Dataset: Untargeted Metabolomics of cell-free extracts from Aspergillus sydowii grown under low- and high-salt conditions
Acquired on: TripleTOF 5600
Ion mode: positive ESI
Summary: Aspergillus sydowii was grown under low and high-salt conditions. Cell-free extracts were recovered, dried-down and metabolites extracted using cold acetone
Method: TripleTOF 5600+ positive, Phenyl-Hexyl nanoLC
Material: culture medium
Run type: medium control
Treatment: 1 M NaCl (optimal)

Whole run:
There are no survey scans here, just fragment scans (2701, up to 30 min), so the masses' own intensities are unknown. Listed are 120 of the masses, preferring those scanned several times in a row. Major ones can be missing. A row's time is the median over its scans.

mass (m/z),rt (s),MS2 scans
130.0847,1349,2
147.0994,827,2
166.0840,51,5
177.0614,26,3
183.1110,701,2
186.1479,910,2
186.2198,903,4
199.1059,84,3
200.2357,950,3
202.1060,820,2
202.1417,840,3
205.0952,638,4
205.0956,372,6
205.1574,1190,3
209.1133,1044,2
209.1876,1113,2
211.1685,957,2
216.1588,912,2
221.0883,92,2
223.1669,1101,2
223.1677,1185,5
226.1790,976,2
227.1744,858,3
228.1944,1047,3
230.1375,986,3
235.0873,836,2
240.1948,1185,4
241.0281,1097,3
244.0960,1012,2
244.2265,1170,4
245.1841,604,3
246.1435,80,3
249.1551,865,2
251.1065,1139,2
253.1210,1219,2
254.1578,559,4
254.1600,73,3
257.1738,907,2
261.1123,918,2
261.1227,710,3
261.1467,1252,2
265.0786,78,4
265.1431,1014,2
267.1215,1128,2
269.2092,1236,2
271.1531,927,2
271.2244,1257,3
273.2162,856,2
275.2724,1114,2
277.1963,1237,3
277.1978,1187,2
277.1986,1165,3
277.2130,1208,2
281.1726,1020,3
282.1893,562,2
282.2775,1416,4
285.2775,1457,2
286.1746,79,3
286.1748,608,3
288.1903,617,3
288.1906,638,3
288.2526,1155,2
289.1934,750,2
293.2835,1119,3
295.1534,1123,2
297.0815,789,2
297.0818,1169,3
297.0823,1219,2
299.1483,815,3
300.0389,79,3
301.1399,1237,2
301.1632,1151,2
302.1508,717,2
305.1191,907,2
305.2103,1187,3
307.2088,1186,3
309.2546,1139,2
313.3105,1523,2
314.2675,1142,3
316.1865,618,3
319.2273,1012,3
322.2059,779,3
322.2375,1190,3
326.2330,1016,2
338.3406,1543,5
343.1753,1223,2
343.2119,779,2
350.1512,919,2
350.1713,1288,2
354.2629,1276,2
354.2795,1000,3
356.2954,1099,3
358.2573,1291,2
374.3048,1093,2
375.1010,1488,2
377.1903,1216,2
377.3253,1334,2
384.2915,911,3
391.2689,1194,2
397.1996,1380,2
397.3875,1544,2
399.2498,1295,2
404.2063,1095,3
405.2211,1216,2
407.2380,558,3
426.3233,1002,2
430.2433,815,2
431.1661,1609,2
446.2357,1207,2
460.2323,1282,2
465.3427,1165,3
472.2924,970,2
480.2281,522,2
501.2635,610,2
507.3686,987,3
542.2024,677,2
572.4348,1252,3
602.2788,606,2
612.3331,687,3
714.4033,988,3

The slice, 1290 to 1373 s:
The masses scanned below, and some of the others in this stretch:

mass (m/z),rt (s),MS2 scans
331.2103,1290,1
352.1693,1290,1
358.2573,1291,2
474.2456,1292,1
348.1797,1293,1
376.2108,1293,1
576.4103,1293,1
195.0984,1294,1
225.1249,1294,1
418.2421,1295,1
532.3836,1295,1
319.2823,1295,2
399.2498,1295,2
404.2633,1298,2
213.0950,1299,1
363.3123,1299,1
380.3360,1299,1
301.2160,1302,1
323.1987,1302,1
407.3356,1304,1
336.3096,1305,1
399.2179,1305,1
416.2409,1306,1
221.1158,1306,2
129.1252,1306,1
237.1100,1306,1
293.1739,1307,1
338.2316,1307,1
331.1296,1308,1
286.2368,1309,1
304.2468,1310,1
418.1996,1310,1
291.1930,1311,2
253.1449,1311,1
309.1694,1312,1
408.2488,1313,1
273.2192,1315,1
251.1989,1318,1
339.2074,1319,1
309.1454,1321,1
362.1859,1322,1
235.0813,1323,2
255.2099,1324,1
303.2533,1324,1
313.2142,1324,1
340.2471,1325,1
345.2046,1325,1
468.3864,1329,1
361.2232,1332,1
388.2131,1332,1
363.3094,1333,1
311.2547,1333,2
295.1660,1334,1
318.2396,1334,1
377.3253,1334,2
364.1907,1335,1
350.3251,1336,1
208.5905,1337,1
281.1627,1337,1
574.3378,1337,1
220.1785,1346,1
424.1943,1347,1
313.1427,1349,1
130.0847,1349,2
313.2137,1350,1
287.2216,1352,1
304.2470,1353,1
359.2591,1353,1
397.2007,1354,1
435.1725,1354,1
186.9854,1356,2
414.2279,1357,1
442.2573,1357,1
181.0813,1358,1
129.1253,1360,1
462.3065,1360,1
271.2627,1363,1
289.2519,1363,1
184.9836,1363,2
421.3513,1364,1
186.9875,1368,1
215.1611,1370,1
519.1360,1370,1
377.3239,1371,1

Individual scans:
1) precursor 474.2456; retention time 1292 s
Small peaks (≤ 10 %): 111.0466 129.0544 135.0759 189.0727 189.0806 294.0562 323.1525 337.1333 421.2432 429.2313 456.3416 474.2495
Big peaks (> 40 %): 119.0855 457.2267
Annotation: C26H36NO7+; most likely C26H32O7 as [M+NH4]+. No structure assigned.
Chance of each structure for C26H32O7 [M+NH4]+:
CC(=O)OCC(O)C1OC(c2ccc(C)c(C)c2)OC2COC(c3ccc(C)c(C)c3)OC21 (in silico), p=14%
other, p=86%
Peak assignments:
474.2495: precursor
457.2267: C26H33O7+ loss of NH3
429.2313: C25H33O6+ loss of CH3NO
323.1525: C17H23O6+ loss of C9H13NO
129.0544: C6H9O3+
119.0855: C9H11+

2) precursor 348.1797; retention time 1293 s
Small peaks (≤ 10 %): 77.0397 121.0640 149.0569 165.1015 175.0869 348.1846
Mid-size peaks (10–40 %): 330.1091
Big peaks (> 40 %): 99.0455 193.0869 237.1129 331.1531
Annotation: C19H26NO5+; most likely C19H22O5 as [M+NH4]+. No structure assigned.
Chance of each structure for C19H22O5 [M+NH4]+:
O=C(CCOCCOc1ccccc1)OCCOc1ccccc1 (in silico), p=19%
other, p=81%
Peak assignments:
348.1846: precursor
331.1531: C19H23O5+ loss of NH3
237.1129: C13H17O4+ loss of C6H9NO
193.0869: C11H13O3+ loss of C8H13NO2
121.0640: C8H9O+
99.0455: C5H7O2+

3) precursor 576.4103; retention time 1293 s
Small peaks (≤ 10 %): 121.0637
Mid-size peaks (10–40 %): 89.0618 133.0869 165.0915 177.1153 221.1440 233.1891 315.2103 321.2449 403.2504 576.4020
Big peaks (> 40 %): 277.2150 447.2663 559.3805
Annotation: C30H58NO9+; most likely C30H54O9 as [M+NH4]+. No structure assigned.
Chance of each structure for C30H54O9 [M+NH4]+:
Anapoe-X-114, CC(C)(C)CC(C)(C)c1ccc(OCCOCCOCCOCCOCCOCCOCCOCCO)cc1, p=49%
other, p=51%
Peak assignments:
559.3805: C30H55O9+ loss of NH3
447.2663: C22H39O9+ loss of C8H19N
315.2103: C24H27+
277.2150: C18H29O2+
233.1891: C16H25O+
165.0915: C10H13O2+
133.0869: C6H13O3+
121.0637: C8H9O+
89.0618: C4H9O2+

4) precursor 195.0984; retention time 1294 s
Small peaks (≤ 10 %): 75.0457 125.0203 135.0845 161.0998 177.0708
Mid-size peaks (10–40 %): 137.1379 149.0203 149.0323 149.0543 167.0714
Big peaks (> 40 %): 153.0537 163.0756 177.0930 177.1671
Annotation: Tentative composition C11H15O3+.
Peak assignments:
177.0930: C11H13O2+ loss of H2O
167.0714: C9H11O3+ loss of C2H4
163.0756: C10H11O2+ loss of CH4O
153.0537: C8H9O3+ loss of C3H6
75.0457: C3H7O2+ loss of C8H8O

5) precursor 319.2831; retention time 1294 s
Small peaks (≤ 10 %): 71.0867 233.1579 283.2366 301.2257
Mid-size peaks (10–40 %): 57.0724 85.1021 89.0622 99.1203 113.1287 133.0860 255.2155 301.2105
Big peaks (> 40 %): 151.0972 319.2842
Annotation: C18H39O4+; most likely C18H38O4 as [M+H]+. No structure assigned.
Chance of each structure for C18H38O4 [M+H]+:
Triethylene Glycol Monododecyl Ether, CCCCCCCCCCCCOCCOCCOCCO, p=42%
2-[2-[2-(2-methylundecoxy)ethoxy]ethoxy]ethanol, CCCCCCCCCC(C)COCCOCCOCCO, p=4%
2-[2-[2-(2-butyloctoxy)ethoxy]ethoxy]ethanol, CCCCCCC(CCCC)COCCOCCOCCO, p=4%
2-[2-[2-(7-methylundecoxy)ethoxy]ethoxy]ethanol, CCCCC(C)CCCCCCOCCOCCOCCO, p=4%
2-[2-[2-(3-methylundecoxy)ethoxy]ethoxy]ethanol, CCCCCCCCC(C)CCOCCOCCOCCO, p=3%
other, p=43%
Peak assignments:
319.2842: precursor
151.0972: C6H15O4+ loss of C12H24
85.1021: C6H13+
71.0867: C5H11+

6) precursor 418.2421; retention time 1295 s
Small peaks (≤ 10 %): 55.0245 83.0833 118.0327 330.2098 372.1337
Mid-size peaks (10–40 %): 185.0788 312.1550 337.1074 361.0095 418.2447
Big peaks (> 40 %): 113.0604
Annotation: C20H36NO8+; most likely C20H32O8 as [M+NH4]+. No structure assigned.
Peak assignments:
418.2447: precursor
113.0604: C6H9O2+

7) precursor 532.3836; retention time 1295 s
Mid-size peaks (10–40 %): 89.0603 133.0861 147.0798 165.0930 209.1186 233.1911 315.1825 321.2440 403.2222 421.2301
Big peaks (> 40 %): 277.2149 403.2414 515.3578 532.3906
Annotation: Tentatively CC(C)(C)CC(C)(C)c1ccc(OCCOCCOCCOCCOCCOCCOCCO)cc1 (C28H50O8, [M+NH4]+). Likely class: Benzene and substituted derivatives. This scan alone may not settle the call.
Chance of each structure for C28H50O8 [M+NH4]+:
CC(C)(C)CC(C)(C)c1ccc(OCCOCCOCCOCCOCCOCCOCCO)cc1, p=67%
CCCCCC(C)(C)c1ccc(OCCOCCOCCOCCOCCOCCOCCO)cc1, p=3%
other, p=30%
Peak assignments:
532.3906: precursor
515.3578: C28H51O8+ loss of NH3
315.1825: C16H27O6+
277.2149: C18H29O2+
233.1911: C16H25O+
209.1186: C12H17O3+
165.0930: C10H13O2+
147.0798: C10H11O+

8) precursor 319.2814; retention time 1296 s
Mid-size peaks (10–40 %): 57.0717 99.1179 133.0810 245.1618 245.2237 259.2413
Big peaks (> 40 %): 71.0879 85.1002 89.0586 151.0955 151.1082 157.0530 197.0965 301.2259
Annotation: [M+H]+ of C18H38O4; a weak lead is Triethylene Glycol Monododecyl Ether, CCCCCCCCCCCCOCCOCCOCCO or something close to it.

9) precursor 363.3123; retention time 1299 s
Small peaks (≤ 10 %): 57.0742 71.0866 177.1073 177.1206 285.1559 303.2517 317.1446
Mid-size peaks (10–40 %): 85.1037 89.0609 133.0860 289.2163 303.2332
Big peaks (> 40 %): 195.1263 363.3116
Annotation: Tentative composition C20H43O5+. This scan alone may not settle the call.

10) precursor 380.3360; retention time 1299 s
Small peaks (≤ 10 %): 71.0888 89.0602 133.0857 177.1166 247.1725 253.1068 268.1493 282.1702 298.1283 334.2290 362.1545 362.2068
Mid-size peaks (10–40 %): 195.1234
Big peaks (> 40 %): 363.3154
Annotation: [M+NH4]+ of C20H42O5; probably 3,6,9,12-Tetraoxatetracosan-1-ol, CCCCCCCCCCCCOCCOCCOCCOCCO or a near isomer. Likely class: Organooxygen compounds.
Peak assignments:
363.3154: C20H43O5+ loss of NH3
195.1234: C8H19O5+ loss of C12H27N

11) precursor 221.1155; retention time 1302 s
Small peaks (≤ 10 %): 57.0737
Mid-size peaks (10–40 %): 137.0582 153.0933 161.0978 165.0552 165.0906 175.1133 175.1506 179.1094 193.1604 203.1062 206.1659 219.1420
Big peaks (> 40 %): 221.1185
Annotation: Tentative composition C13H17O3+. This scan alone may not settle the call.
Peak assignments:
221.1185: precursor
203.1062: C13H15O2+ loss of H2O
179.1094: C11H15O2+ loss of C2H2O
175.1133: C12H15O+ loss of CH2O2
165.0906: C10H13O2+ loss of C3H4O
165.0552: C9H9O3+ loss of C4H8
161.0978: C11H13O+ loss of C2H4O2
153.0933: C9H13O2+ loss of C4H4O

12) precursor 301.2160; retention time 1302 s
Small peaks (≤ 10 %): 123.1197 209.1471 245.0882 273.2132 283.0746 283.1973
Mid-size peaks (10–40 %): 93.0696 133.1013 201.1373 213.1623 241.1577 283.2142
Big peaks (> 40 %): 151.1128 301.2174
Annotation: Tentative composition C20H29O2+.
Peak assignments:
301.2174: precursor
241.1577: C17H21O+ loss of C3H8O
151.1128: C10H15O+ loss of C10H14O
133.1013: C10H13+ loss of C10H16O2
93.0696: C7H9+

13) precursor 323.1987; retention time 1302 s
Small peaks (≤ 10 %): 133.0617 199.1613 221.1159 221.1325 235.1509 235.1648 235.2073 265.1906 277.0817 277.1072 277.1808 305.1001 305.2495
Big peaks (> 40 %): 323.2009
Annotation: Tentative composition C20H28NaO2+. This ion alone may not settle the call.

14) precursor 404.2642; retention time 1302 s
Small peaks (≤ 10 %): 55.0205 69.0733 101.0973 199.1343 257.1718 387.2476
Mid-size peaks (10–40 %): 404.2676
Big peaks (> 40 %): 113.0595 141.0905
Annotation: C20H38NO7+; most likely C20H34O7 as [M+NH4]+. No structure assigned.
Chance of each structure for C20H34O7 [M+NH4]+:
C=CC(=O)OC(C)COC(C)COC(C)COC(C)CC(C)OC(=O)C=C (in silico), p=13%
other, p=87%
Peak assignments:
404.2676: precursor
199.1343: C11H19O3+
141.0905: C8H13O2+
113.0595: C6H9O2+

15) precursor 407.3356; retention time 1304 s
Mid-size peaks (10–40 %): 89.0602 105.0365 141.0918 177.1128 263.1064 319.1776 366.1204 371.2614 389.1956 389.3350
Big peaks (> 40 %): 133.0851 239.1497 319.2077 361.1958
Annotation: [M+H]+ of C22H46O6; a weak lead is Laureth-5, CCCCCCCCCCCCOCCOCCOCCOCCOCCO or something close to it.

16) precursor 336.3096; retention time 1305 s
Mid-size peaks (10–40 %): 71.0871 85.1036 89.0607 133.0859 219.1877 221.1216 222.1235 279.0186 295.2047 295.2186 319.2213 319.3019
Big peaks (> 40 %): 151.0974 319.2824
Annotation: [M+NH4]+ of C18H38O4; probably Triethylene Glycol Monododecyl Ether, CCCCCCCCCCCCOCCOCCOCCO or a near isomer.
Chance of each structure for C18H38O4 [M+NH4]+:
Triethylene Glycol Monododecyl Ether, CCCCCCCCCCCCOCCOCCOCCO, p=43%
2-[2-[2-(5-methylundecoxy)ethoxy]ethoxy]ethanol, CCCCCCC(C)CCCCOCCOCCOCCO, p=4%
other, p=53%
Peak assignments:
319.2824: C18H39O4+ loss of NH3
151.0974: C6H15O4+ loss of C12H27N
71.0871: C5H11+

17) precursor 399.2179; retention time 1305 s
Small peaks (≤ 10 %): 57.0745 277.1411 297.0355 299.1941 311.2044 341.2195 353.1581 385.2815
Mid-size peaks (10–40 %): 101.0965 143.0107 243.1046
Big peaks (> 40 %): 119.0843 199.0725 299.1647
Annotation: Tentative composition C24H31O5+. This ion alone may not settle the call.
Peak assignments:
311.2044: C21H27O2+ loss of C3H4O3
299.1647: C19H23O3+ loss of C5H8O2
243.1046: C15H15O3+ loss of C9H16O2
119.0843: C9H11+
101.0965: C6H13O+

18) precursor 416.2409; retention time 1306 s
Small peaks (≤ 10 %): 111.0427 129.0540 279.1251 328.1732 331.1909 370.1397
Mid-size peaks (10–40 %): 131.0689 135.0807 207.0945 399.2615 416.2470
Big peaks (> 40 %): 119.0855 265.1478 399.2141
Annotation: Composition C24H34NO5+; not identified further.
Peak assignments:
416.2470: precursor
399.2141: C24H31O5+ loss of NH3
331.1909: C20H27O4+ loss of C4H7NO
328.1732: C23H22NO+
279.1251: C15H19O5+ loss of C9H15N
135.0807: C9H11O+
129.0540: C6H9O3+
119.0855: C9H11+

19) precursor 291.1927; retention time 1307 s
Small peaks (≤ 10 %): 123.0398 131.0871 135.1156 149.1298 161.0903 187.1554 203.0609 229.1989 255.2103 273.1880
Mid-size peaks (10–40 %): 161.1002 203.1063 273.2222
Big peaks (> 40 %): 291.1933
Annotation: Tentative composition C16H28NaO3+. This ion alone may not settle the call.

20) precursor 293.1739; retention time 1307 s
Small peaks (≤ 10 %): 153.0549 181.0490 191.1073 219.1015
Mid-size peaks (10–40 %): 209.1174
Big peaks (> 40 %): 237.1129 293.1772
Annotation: C17H25O4+; most likely C17H24O4 as [M+H]+. No structure assigned. This scan alone may not settle the call.
Peak assignments:
293.1772: precursor
237.1129: C13H17O4+ loss of C4H8
219.1015: C13H15O3+ loss of C4H10O
209.1174: C12H17O3+ loss of C5H8O
181.0490: C9H9O4+ loss of C8H16

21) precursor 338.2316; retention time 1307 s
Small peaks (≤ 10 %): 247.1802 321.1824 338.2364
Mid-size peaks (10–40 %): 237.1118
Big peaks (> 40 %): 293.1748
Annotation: Tentative composition C19H32NO4+. This scan alone may not settle the call.
Peak assignments:
338.2364: precursor
293.1748: C17H25O4+ loss of C2H7N
237.1118: C13H17O4+ loss of C6H15N

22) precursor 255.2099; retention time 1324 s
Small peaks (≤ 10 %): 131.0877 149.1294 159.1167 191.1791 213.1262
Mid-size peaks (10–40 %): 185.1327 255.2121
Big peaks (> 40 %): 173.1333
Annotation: Composition C19H27+; not identified further.
Peak assignments:
255.2121: precursor
185.1327: C14H17+ loss of C5H10
173.1333: C13H17+ loss of C6H10
131.0877: C10H11+ loss of C9H16

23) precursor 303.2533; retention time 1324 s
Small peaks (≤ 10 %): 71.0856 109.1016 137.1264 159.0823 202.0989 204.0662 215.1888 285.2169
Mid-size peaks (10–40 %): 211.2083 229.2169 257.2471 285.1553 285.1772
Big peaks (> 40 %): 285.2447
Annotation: Likely the lipid MG 14:0 (C17H34O4, [M+H]+).
Peak assignments:
285.2447: C17H33O3+ loss of H2O
257.2471: C16H33O2+ loss of CH2O2
229.2169: C14H29O2+ loss of C3H6O2
211.2083: C14H27O+ loss of C3H8O3
109.1016: C8H13+
71.0856: C5H11+

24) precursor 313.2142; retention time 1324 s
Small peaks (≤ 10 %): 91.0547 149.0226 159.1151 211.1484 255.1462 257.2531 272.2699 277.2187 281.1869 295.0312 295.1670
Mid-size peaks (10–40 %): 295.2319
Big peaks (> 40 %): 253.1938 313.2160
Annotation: Tentative composition C21H29O2+.
Peak assignments:
313.2160: precursor
253.1938: C19H25+ loss of C2H4O2
211.1484: C16H19+ loss of C5H10O2
91.0547: C7H7+

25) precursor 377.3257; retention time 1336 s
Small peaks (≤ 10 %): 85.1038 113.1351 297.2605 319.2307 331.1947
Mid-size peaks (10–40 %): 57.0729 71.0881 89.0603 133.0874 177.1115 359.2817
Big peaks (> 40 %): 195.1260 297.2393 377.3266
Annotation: Tentative composition C21H45O5+. This scan alone may not settle the call.
Chance of each structure for C21H44O5 [M+H]+:
2-[2-[2-(2-tridecoxyethoxy)ethoxy]ethoxy]ethanol, CCCCCCCCCCCCCOCCOCCOCCOCCO, p=32%
other, p=68%
Peak assignments:
377.3266: precursor
195.1260: C8H19O5+ loss of C13H26

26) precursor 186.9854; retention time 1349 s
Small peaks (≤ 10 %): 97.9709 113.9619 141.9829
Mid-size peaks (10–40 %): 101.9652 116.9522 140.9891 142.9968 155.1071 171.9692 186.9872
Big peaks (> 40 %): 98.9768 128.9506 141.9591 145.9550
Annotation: Likely inorganic or metal-containing ion.

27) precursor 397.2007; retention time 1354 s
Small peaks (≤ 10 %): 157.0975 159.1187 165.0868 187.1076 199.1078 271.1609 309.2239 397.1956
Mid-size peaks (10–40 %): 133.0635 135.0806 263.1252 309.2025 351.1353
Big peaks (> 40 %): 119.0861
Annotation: Composition C24H29O5+; not identified further. This ion alone may not settle the call.
Peak assignments:
159.1187: C12H15+
135.0806: C9H11O+
119.0861: C9H11+

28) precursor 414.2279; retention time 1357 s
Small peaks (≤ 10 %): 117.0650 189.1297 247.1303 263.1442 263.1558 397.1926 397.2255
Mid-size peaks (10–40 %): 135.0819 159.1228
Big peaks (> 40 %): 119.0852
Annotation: Composition C24H32NO5+; not identified further.
Peak assignments:
263.1442: C19H19O+ loss of C5H13NO4
189.1297: C13H17O+
135.0819: C9H11O+
119.0852: C9H11+

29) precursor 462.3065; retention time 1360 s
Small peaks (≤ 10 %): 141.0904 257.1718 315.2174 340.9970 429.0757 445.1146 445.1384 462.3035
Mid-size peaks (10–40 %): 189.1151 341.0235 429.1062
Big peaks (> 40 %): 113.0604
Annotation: Tentative composition C23H44NO8+.
Peak assignments:
462.3035: precursor
141.0904: C8H13O2+
113.0604: C6H9O2+

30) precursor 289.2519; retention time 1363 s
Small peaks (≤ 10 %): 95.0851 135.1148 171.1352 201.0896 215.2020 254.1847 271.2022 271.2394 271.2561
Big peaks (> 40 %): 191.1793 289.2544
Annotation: Composition C20H33O+; not identified further.
Peak assignments:
289.2544: precursor
191.1793: C14H23+ loss of C6H10O

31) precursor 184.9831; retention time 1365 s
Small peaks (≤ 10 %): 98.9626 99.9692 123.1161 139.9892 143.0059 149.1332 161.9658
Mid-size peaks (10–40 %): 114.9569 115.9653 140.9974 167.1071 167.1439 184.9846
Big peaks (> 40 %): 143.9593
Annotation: Likely inorganic or metal-containing ion.

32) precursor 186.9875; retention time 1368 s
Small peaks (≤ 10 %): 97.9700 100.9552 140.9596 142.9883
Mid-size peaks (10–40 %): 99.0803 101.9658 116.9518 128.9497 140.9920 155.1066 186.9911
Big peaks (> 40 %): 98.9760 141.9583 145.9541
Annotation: Likely inorganic or metal-containing ion.

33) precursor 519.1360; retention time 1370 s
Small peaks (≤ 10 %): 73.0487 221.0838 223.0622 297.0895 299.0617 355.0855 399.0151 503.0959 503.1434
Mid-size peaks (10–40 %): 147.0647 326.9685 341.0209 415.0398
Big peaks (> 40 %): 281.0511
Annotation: Likely siloxane background ion.

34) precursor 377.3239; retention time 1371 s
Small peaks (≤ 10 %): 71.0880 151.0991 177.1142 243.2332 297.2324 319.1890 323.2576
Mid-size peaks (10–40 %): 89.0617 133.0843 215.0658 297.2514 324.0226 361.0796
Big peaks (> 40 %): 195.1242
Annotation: Tentative composition C21H45O5+. This ion alone may not settle the call.
Peak assignments:
243.2332: C15H31O2+ loss of C6H14O3
195.1242: C8H19O5+ loss of C13H26
151.0991: C6H15O4+

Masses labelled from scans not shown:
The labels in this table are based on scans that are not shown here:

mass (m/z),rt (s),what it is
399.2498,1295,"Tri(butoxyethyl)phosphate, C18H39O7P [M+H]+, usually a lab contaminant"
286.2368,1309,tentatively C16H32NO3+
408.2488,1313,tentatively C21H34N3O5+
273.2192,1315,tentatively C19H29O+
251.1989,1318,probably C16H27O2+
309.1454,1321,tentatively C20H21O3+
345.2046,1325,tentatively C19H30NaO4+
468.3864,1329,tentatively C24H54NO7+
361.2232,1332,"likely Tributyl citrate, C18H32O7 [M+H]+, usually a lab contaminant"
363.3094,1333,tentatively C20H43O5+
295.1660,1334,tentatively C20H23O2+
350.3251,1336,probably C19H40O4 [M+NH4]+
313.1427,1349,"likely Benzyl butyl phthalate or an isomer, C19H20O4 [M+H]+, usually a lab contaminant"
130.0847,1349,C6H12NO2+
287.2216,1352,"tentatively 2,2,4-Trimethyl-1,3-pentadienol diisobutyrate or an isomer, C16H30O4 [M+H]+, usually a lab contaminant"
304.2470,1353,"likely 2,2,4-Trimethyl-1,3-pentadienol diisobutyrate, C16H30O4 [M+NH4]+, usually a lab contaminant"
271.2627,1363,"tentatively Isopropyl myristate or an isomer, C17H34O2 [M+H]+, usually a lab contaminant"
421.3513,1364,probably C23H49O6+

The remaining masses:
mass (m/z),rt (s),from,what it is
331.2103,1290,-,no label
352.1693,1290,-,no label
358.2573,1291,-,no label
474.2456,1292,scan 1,probably C26H32O7 [M+NH4]+
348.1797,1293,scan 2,probably C19H22O5 [M+NH4]+
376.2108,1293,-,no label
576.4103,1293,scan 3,probably C30H54O9 [M+NH4]+
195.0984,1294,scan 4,tentatively C11H15O3+
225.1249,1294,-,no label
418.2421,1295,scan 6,probably C20H32O8 [M+NH4]+
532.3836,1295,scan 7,"tentatively CC(C)(C)CC(C)(C)c1ccc(OCCOCCOCCOCCOCCOCCOCCO)cc1, C28H50O8 [M+NH4]+, usually a lab contaminant"
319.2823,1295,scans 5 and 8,"tentatively Triethylene Glycol Monododecyl Ether or an isomer, C18H38O4 [M+H]+, usually a lab contaminant"
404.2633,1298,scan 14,probably C20H34O7 [M+NH4]+
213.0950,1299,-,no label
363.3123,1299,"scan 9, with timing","probably [M+H]+ of the molecule that gives 380.3360 (likely 3,6,9,12-Tetraoxatetracosan-1-ol or an isomer), usually a lab contaminant"
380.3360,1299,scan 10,"likely 3,6,9,12-Tetraoxatetracosan-1-ol or an isomer, C20H42O5 [M+NH4]+, usually a lab contaminant"
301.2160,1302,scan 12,tentatively C20H29O2+
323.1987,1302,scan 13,tentatively C20H28NaO2+
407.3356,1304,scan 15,"tentatively Laureth-5 or an isomer, C22H46O6 [M+H]+, usually a lab contaminant"
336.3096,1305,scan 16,"likely Triethylene Glycol Monododecyl Ether or an isomer, C18H38O4 [M+NH4]+, usually a lab contaminant"
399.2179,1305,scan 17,tentatively C24H31O5+
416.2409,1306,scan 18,C24H34NO5+
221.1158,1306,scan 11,tentatively C13H17O3+
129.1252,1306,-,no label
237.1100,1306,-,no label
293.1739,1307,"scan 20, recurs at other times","probably C17H24O4 [M+H]+ (perhaps background, or a peak's tail)"
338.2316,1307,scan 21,tentatively C19H32NO4+
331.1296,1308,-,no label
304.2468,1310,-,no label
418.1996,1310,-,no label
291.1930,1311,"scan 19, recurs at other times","tentatively C16H28NaO3+ (perhaps background, or a peak's tail)"
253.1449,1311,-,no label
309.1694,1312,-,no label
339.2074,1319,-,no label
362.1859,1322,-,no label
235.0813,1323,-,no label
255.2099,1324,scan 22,C19H27+
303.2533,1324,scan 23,"likely MG 14:0, C17H34O4 [M+H]+"
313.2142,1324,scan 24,tentatively C21H29O2+
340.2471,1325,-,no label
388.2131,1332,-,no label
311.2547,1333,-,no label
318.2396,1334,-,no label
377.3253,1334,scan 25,tentatively C21H45O5+
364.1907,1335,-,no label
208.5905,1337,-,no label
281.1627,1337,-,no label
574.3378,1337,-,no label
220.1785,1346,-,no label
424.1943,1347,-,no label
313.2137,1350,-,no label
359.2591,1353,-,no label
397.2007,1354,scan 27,probably C24H29O5+
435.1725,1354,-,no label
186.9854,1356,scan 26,probably an inorganic or metal-containing ion
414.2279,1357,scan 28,C24H32NO5+
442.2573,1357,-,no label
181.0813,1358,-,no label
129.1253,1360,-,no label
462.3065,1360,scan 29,tentatively C23H44NO8+
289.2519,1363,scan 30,C20H33O+
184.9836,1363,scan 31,probably an inorganic or metal-containing ion
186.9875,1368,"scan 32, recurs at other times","probably an inorganic or metal-containing ion (perhaps background, or a peak's tail)"
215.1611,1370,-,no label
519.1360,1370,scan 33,probably a siloxane background ion
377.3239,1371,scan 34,tentatively C21H45O5+

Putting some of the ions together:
- At 1299 s, 2 masses probably come from one molecule, likely 3,6,9,12-Tetraoxatetracosan-1-ol or an isomer (C20H42O5), usually a lab contaminant: 380.3360 [M+NH4]+ and 363.3123 [M+H]+.